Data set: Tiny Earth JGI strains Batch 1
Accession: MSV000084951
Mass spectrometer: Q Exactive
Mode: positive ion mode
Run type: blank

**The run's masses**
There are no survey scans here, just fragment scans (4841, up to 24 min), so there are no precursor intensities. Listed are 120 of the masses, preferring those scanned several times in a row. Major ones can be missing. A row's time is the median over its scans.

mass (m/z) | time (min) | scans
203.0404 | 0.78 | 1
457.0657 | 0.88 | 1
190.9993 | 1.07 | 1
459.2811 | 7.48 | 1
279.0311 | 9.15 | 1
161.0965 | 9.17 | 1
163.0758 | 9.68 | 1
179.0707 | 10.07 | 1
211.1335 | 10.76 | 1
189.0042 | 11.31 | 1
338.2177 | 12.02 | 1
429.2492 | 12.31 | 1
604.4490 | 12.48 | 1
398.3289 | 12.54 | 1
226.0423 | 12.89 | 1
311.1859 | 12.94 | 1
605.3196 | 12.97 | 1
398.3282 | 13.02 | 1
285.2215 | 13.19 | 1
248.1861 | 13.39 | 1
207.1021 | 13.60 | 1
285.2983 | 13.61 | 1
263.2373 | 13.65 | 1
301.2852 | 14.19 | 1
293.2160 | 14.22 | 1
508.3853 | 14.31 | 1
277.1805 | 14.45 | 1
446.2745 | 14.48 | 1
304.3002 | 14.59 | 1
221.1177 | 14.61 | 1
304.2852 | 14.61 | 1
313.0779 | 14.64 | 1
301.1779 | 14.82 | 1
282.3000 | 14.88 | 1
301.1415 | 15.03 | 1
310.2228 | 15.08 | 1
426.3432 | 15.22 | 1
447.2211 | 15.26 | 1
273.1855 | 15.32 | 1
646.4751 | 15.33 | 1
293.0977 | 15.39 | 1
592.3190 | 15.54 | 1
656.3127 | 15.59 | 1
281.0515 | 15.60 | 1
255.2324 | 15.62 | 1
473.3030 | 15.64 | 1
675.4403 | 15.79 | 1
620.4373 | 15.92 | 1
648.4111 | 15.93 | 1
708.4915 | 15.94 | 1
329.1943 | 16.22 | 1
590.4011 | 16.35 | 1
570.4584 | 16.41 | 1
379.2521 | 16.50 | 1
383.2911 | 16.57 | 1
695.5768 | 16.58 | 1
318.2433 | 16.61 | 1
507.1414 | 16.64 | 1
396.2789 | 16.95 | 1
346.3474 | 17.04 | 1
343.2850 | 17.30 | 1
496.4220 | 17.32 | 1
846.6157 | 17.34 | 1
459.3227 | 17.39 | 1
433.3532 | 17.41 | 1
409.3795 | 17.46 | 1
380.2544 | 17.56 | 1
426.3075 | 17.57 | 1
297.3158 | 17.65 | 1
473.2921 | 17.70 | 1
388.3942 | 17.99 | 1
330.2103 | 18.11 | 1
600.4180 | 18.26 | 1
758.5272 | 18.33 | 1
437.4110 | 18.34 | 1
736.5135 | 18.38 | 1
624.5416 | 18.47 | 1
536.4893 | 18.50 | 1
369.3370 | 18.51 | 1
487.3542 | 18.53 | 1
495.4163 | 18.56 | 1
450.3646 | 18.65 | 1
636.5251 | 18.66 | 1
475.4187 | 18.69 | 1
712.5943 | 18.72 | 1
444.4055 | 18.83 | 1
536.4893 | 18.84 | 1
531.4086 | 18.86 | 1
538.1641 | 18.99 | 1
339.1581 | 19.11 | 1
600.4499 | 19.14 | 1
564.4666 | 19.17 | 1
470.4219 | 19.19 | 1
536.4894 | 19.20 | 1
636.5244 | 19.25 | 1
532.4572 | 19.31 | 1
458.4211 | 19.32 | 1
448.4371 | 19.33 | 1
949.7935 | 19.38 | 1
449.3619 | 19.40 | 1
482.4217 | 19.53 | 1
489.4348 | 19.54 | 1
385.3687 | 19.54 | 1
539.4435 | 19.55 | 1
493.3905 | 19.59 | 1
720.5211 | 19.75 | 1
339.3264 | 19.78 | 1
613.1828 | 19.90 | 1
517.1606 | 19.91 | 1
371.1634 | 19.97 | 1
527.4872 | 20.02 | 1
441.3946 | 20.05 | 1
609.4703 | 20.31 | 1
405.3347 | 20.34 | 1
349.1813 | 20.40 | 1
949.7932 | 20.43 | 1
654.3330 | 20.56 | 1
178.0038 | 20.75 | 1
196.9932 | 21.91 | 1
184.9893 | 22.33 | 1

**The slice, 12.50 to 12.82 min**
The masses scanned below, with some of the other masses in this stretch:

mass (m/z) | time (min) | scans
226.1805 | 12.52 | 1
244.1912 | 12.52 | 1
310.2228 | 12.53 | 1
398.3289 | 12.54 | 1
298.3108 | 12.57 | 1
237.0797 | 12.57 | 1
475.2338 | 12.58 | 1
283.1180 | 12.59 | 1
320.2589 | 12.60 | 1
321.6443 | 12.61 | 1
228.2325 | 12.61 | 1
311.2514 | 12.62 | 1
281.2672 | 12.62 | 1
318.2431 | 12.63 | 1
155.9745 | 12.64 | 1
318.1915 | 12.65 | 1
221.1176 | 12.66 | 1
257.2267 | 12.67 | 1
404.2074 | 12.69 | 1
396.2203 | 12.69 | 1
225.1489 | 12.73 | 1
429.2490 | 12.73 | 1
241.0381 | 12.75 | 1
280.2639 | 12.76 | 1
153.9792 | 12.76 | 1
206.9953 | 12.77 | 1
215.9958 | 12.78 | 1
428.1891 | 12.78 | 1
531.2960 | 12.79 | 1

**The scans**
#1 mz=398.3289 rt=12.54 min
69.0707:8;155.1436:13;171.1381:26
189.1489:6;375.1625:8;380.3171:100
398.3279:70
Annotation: Precursor ion composition C23H44NO4+; no structure assigned.
Annotated peaks: 69.0707 = C5H9+; 155.1436 = C10H19O+; 171.1381 = C10H19O2+; 189.1489 = C10H21O3+; 380.3171 = C23H42NO3+ (loss of H2O); 398.3279 = C23H44NO4+ (precursor)

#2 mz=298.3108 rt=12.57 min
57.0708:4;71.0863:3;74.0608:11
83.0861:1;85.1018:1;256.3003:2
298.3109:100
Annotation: C19H40NO+; most likely C19H39NO as [M+H]+. No structure assigned.
Structure candidates for C19H39NO [M+H]+, most likely first: N-hexadecyl-N-methylacetamide, CCCCCCCCCCCCCCCCN(C)C(C)=O: 0.18; something else: 0.82
Annotated peaks: 57.0708 = C4H9+; 71.0863 = C5H11+; 74.0608 = C3H8NO+; 83.0861 = C6H11+; 85.1018 = C6H13+; 256.3003 = C17H38N+ (loss of C2H2O); 298.3109 = C19H40NO+ (precursor)

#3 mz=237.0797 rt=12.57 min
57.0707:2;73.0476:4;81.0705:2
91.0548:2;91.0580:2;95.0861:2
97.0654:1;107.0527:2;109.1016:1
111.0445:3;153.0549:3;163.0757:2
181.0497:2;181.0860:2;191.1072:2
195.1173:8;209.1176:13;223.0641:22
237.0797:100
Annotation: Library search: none. No formula scored well. Fragments with one fitting formula: 95.0861 C7H11+, 91.0548 C7H7+, 81.0705 C6H9+, 57.0707 C4H9+.

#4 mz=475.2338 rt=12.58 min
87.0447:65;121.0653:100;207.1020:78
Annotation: Best ion formula, uncertain: C26H35O8+.
Structure candidates for C26H34O8 [M+H]+, most likely first: Cc1cc(CCC(=O)OCCOCCOCCOC(=O)CCc2ccc(O)c(C)c2)ccc1O: 0.22; COc1ccc(CCC(=O)OCCOCCOCCOC(=O)CCc2ccc(OC)cc2)cc1 (in silico): 0.05; something else: 0.73
Annotated peaks: 87.0447 = C4H7O2+; 121.0653 = C8H9O+; 207.1020 = C12H15O3+

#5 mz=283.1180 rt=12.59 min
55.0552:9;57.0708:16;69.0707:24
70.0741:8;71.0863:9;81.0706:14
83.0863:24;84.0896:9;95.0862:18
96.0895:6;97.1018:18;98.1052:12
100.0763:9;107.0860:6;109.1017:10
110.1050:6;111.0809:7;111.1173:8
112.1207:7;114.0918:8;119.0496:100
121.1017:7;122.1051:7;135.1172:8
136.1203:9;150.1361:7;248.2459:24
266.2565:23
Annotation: Best ion formula, uncertain: C14H19O6+.
Annotated peaks: 55.0552 = C4H7+; 57.0708 = C4H9+; 69.0707 = C5H9+; 71.0863 = C5H11+; 81.0706 = C6H9+; 83.0863 = C6H11+; 95.0862 = C7H11+; 97.1018 = C7H13+; 107.0860 = C8H11+; 109.1017 = C8H13+; 111.0809 = C7H11O+; 111.1173 = C8H15+; 119.0496 = C8H7O+; 121.1017 = C9H13+; 135.1172 = C10H15+

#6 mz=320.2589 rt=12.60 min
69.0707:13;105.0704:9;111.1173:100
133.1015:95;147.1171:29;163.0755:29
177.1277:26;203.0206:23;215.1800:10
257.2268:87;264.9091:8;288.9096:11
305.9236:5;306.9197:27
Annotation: C20H34NO2+; most likely C20H30O2 as [M+NH4]+. No structure assigned.
Annotated peaks: 69.0707 = C5H9+; 105.0704 = C8H9+; 111.1173 = C8H15+; 133.1015 = C10H13+; 147.1171 = C11H15+; 163.0755 = C10H11O2+; 177.1277 = C12H17O+; 215.1800 = C16H23+; 257.2268 = C19H29+ (loss of CH5NO2)

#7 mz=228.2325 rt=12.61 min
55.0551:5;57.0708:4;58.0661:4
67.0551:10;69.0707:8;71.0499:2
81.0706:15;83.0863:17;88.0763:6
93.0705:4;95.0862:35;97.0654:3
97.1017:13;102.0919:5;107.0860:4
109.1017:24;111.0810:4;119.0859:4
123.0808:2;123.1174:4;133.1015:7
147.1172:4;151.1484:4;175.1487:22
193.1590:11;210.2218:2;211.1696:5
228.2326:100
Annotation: C14H30NO+; most likely C14H29NO as [M+H]+. No structure assigned.
Structure candidates for C14H29NO [M+H]+, most likely first: 2-aminotetradec-3-en-1-ol, CCCCCCCCCCC=CC(N)CO: 0.27; something else: 0.73
Annotated peaks: 55.0551 = C4H7+; 57.0708 = C4H9+; 58.0661 = C3H8N+; 67.0551 = C5H7+; 69.0707 = C5H9+; 71.0499 = C4H7O+; 81.0706 = C6H9+; 83.0863 = C6H11+; 88.0763 = C4H10NO+; 93.0705 = C7H9+; 95.0862 = C7H11+; 97.0654 = C6H9O+; 97.1017 = C7H13+; 102.0919 = C5H12NO+; 107.0860 = C8H11+; 109.1017 = C8H13+; 111.0810 = C7H11O+; 123.1174 = C9H15+; 151.1484 = C11H19+; 210.2218 = C14H28N+ (loss of H2O); 228.2326 = C14H30NO+ (precursor)

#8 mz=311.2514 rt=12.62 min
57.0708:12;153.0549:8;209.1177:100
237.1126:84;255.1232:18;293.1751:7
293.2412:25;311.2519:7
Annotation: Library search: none. No formula scored well. Neutral losses: H2O to 293.2412. Fragments with one fitting formula: 57.0708 C4H9+.

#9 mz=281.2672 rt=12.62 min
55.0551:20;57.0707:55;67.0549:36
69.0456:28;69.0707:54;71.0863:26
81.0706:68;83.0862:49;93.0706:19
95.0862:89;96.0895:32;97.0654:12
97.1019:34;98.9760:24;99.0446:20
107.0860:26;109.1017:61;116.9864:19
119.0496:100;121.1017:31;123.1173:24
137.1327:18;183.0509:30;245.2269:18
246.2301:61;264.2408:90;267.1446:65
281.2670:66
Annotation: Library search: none. No formula scored well. Neutral losses: NH3 to 264.2408, H2O + NH3 to 246.2301. Fragments with one fitting formula: 81.0706 C6H9+, 71.0863 C5H11+, 69.0707 C5H9+, 69.0456 C3H5N2+, 67.0549 C5H7+, 57.0707 C4H9+, 55.0551 C4H7+.

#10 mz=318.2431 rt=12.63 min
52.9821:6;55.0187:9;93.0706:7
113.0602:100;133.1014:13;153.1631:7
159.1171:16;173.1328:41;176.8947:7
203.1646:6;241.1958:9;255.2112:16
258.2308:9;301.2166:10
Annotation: The ion is C20H32NO2+.
Structure candidates for C20H28O2 [M+NH4]+, most likely first: dehydroabietic acid, CC(C)c1ccc2c(c1)CCC1C(C)(C(=O)O)CCCC21C: 0.41; CC(C)(O)c1ccc2c(c1)CCC1C(C)(C=O)CCCC21C: 0.07; CCc1c(C)ccc2c1CCC1C(C)(C(=O)O)CCCC21C: 0.03; something else: 0.49
Annotated peaks: 55.0187 = C3H3O+; 93.0706 = C7H9+; 113.0602 = C6H9O2+; 133.1014 = C10H13+; 159.1171 = C12H15+; 173.1328 = C13H17+; 241.1958 = C18H25+ (loss of C2H7NO2); 255.2112 = C19H27+ (loss of CH5NO2); 301.2166 = C20H29O2+ (loss of NH3)

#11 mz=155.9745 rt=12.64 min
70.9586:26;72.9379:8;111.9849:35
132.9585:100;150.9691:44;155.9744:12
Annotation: Reads as inorganic or metal-containing ion.

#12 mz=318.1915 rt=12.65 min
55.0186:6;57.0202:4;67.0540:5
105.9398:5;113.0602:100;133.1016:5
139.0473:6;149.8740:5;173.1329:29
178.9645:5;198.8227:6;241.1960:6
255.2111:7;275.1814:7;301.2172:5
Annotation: Best ion formula, uncertain: C15H28NO6+.
Annotated peaks: 55.0186 = C3H3O+; 67.0540 = C5H7+; 113.0602 = C6H9O2+; 133.1016 = C10H13+; 173.1329 = C13H17+

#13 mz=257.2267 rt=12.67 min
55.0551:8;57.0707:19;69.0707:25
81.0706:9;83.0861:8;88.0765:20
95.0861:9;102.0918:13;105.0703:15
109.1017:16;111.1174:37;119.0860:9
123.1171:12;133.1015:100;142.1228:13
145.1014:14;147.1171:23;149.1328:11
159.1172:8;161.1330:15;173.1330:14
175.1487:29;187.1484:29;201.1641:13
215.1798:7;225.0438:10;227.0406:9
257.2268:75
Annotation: The ion is C19H29+.
Annotated peaks: 55.0551 = C4H7+; 57.0707 = C4H9+; 69.0707 = C5H9+; 81.0706 = C6H9+; 83.0861 = C6H11+; 95.0861 = C7H11+; 105.0703 = C8H9+; 109.1017 = C8H13+; 111.1174 = C8H15+; 119.0860 = C9H11+; 123.1171 = C9H15+; 133.1015 = C10H13+; 145.1014 = C11H13+; 147.1171 = C11H15+; 149.1328 = C11H17+; 159.1172 = C12H15+ (loss of C7H14); 161.1330 = C12H17+ (loss of C7H12); 173.1330 = C13H17+ (loss of C6H12); 175.1487 = C13H19+ (loss of C6H10); 187.1484 = C14H19+ (loss of C5H10); 201.1641 = C15H21+ (loss of C4H8); 215.1798 = C16H23+ (loss of C3H6); 257.2268 = C19H29+ (precursor)

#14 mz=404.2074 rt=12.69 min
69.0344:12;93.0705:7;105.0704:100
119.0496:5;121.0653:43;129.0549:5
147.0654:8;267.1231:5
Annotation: C22H30NO6+; most likely C22H26O6 as [M+NH4]+. No structure assigned.
Structure candidates for C22H26O6 [M+NH4]+, most likely first: Cc1ccc(C2OC3COC(c4ccc(C)cc4)OC3C(C(O)CO)O2)cc1: 0.47; Cc1ccc(C2OCC(C(O)C(O)C3COC(c4ccc(C)cc4)O3)O2)cc1: 0.09; Cc1ccccc1C1OC2COC(c3ccccc3C)OC2C(C(O)CO)O1: 0.04; Cc1ccc(C2OCC(C3OC(c4ccc(C)cc4)OC3C(O)CO)O2)cc1: 0.03; something else: 0.37
Annotated peaks: 69.0344 = C4H5O+; 93.0705 = C7H9+; 105.0704 = C8H9+; 119.0496 = C8H7O+; 121.0653 = C8H9O+; 129.0549 = C6H9O3+; 147.0654 = C6H11O4+; 267.1231 = C14H19O5+

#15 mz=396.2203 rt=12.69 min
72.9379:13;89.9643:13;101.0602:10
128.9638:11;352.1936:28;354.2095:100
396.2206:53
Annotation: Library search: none. No formula scored well. Neutral losses: C2H2O to 354.2095. Fragments with one fitting formula: 101.0602 C5H9O2+.

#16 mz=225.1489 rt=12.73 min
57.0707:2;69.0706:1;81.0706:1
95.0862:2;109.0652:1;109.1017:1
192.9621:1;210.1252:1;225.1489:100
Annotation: C13H21O3+; most likely C13H20O3 as [M+H]+. No structure assigned. Class: Pyrans.
Annotated peaks: 57.0707 = C4H9+; 69.0706 = C5H9+; 81.0706 = C6H9+; 95.0862 = C7H11+; 109.0652 = C7H9O+; 109.1017 = C8H13+; 210.1252 = C12H18O3+•; 225.1489 = C13H21O3+ (precursor)

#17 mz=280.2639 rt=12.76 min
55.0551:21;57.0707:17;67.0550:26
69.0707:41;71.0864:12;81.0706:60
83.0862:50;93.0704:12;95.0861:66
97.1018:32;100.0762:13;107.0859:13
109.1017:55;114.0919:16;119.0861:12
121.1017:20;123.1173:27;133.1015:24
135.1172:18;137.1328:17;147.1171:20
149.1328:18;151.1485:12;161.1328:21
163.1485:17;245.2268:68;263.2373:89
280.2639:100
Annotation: Tentatively the lipid FA 18:2 amide (C18H33NO, [M+H]+).
Annotated peaks: 55.0551 = C4H7+; 57.0707 = C4H9+; 67.0550 = C5H7+; 69.0707 = C5H9+; 71.0864 = C5H11+; 81.0706 = C6H9+; 83.0862 = C6H11+; 93.0704 = C7H9+; 95.0861 = C7H11+; 97.1018 = C7H13+; 100.0762 = C5H10NO+; 107.0859 = C8H11+; 109.1017 = C8H13+; 114.0919 = C6H12NO+; 119.0861 = C9H11+; 121.1017 = C9H13+; 123.1173 = C9H15+; 133.1015 = C10H13+; 135.1172 = C10H15+; 137.1328 = C10H17+; 147.1171 = C11H15+; 149.1328 = C11H17+; 151.1485 = C11H19+; 163.1485 = C12H19+; 245.2268 = C18H29+ (loss of H2O + NH3); 263.2373 = C18H31O+ (loss of NH3); 280.2639 = C18H34NO+ (precursor)

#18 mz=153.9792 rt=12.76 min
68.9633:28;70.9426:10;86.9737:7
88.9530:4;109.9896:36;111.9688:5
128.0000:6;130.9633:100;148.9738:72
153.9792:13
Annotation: Reads as inorganic or metal-containing ion.

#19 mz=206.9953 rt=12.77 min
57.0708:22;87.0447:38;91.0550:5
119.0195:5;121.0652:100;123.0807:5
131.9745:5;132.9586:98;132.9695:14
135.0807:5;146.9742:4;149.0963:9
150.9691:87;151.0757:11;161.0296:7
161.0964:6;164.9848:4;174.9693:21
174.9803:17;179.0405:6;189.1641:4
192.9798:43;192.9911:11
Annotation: Reads as iron adduct ion (FeC5H11O5+).

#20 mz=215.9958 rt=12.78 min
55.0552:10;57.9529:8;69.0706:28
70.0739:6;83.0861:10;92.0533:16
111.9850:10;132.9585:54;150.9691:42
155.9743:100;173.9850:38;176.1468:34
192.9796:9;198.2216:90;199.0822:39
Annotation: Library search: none. No formula scored well. Neutral losses: C2H2O to 173.9850, C2H4O2 to 155.9743.

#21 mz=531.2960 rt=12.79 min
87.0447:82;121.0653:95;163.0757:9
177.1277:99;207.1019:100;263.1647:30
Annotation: Likely Cc1cc(CCC(=O)OCCOCCOCCOC(=O)CCc2cc(C)c(O)c(C(C)(C)C)c2)ccc1O (C30H42O8, [M+H]+).
Structure candidates for C30H42O8 [M+H]+, most likely first: Cc1cc(CCC(=O)OCCOCCOCCOC(=O)CCc2cc(C)c(O)c(C(C)(C)C)c2)ccc1O: 0.72; something else: 0.28
Annotated peaks: 87.0447 = C4H7O2+; 121.0653 = C8H9O+; 163.0757 = C10H11O2+; 177.1277 = C12H17O+; 207.1019 = C12H15O3+; 263.1647 = C16H23O3+

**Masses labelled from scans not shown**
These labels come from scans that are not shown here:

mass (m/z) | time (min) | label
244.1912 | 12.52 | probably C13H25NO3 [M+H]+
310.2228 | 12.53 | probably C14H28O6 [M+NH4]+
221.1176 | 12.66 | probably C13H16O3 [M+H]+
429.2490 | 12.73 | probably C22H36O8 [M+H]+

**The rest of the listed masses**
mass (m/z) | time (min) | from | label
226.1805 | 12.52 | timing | probably [M+H-H2O]+ of the molecule that gives 244.1912 (C13H25NO3)
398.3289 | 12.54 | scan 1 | C23H44NO4+
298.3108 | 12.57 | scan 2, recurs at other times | probably C19H39NO [M+H]+ (perhaps background, or a peak's tail)
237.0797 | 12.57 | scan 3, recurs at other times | not assigned (perhaps background, or a peak's tail)
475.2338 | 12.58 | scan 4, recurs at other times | tentatively C26H35O8+ (perhaps background, or a peak's tail)
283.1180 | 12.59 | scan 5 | tentatively C14H19O6+
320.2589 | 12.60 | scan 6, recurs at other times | probably C20H30O2 [M+NH4]+ (perhaps background, or a peak's tail)
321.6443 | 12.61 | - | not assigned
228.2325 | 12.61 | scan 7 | probably C14H29NO [M+H]+
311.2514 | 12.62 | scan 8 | not assigned
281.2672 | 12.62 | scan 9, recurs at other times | not assigned (perhaps background, or a peak's tail)
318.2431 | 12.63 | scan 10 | C20H32NO2+
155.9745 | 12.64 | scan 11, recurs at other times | probably an inorganic or metal-containing ion (perhaps background, or a peak's tail)
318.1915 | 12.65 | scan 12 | tentatively C15H28NO6+
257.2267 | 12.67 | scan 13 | C19H29+
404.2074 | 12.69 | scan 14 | probably C22H26O6 [M+NH4]+
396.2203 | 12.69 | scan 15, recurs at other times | not assigned (perhaps background, or a peak's tail)
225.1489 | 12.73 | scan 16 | probably C13H20O3 [M+H]+
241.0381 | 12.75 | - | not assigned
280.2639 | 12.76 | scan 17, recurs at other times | tentatively FA 18:2 amide, C18H33NO [M+H]+ (perhaps background, or a peak's tail)
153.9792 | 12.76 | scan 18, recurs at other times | probably an inorganic or metal-containing ion (perhaps background, or a peak's tail)
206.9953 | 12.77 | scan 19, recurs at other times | probably an iron adduct ion (perhaps background, or a peak's tail)
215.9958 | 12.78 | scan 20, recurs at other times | not assigned (perhaps background, or a peak's tail)
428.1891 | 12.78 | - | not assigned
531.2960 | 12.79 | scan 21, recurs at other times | likely Cc1cc(CCC(=O)OCCOCCOCCOC(=O)CCc2cc(C)c(O)c(C(C)(C)C)c2)ccc1O, C30H42O8 [M+H]+, usually a lab contaminant (perhaps background, or a peak's tail)

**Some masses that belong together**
- At 12.52 min, 2 masses probably come from one molecule, C13H25NO3: 244.1912 [M+H]+ and 226.1805 [M+H-H2O]+.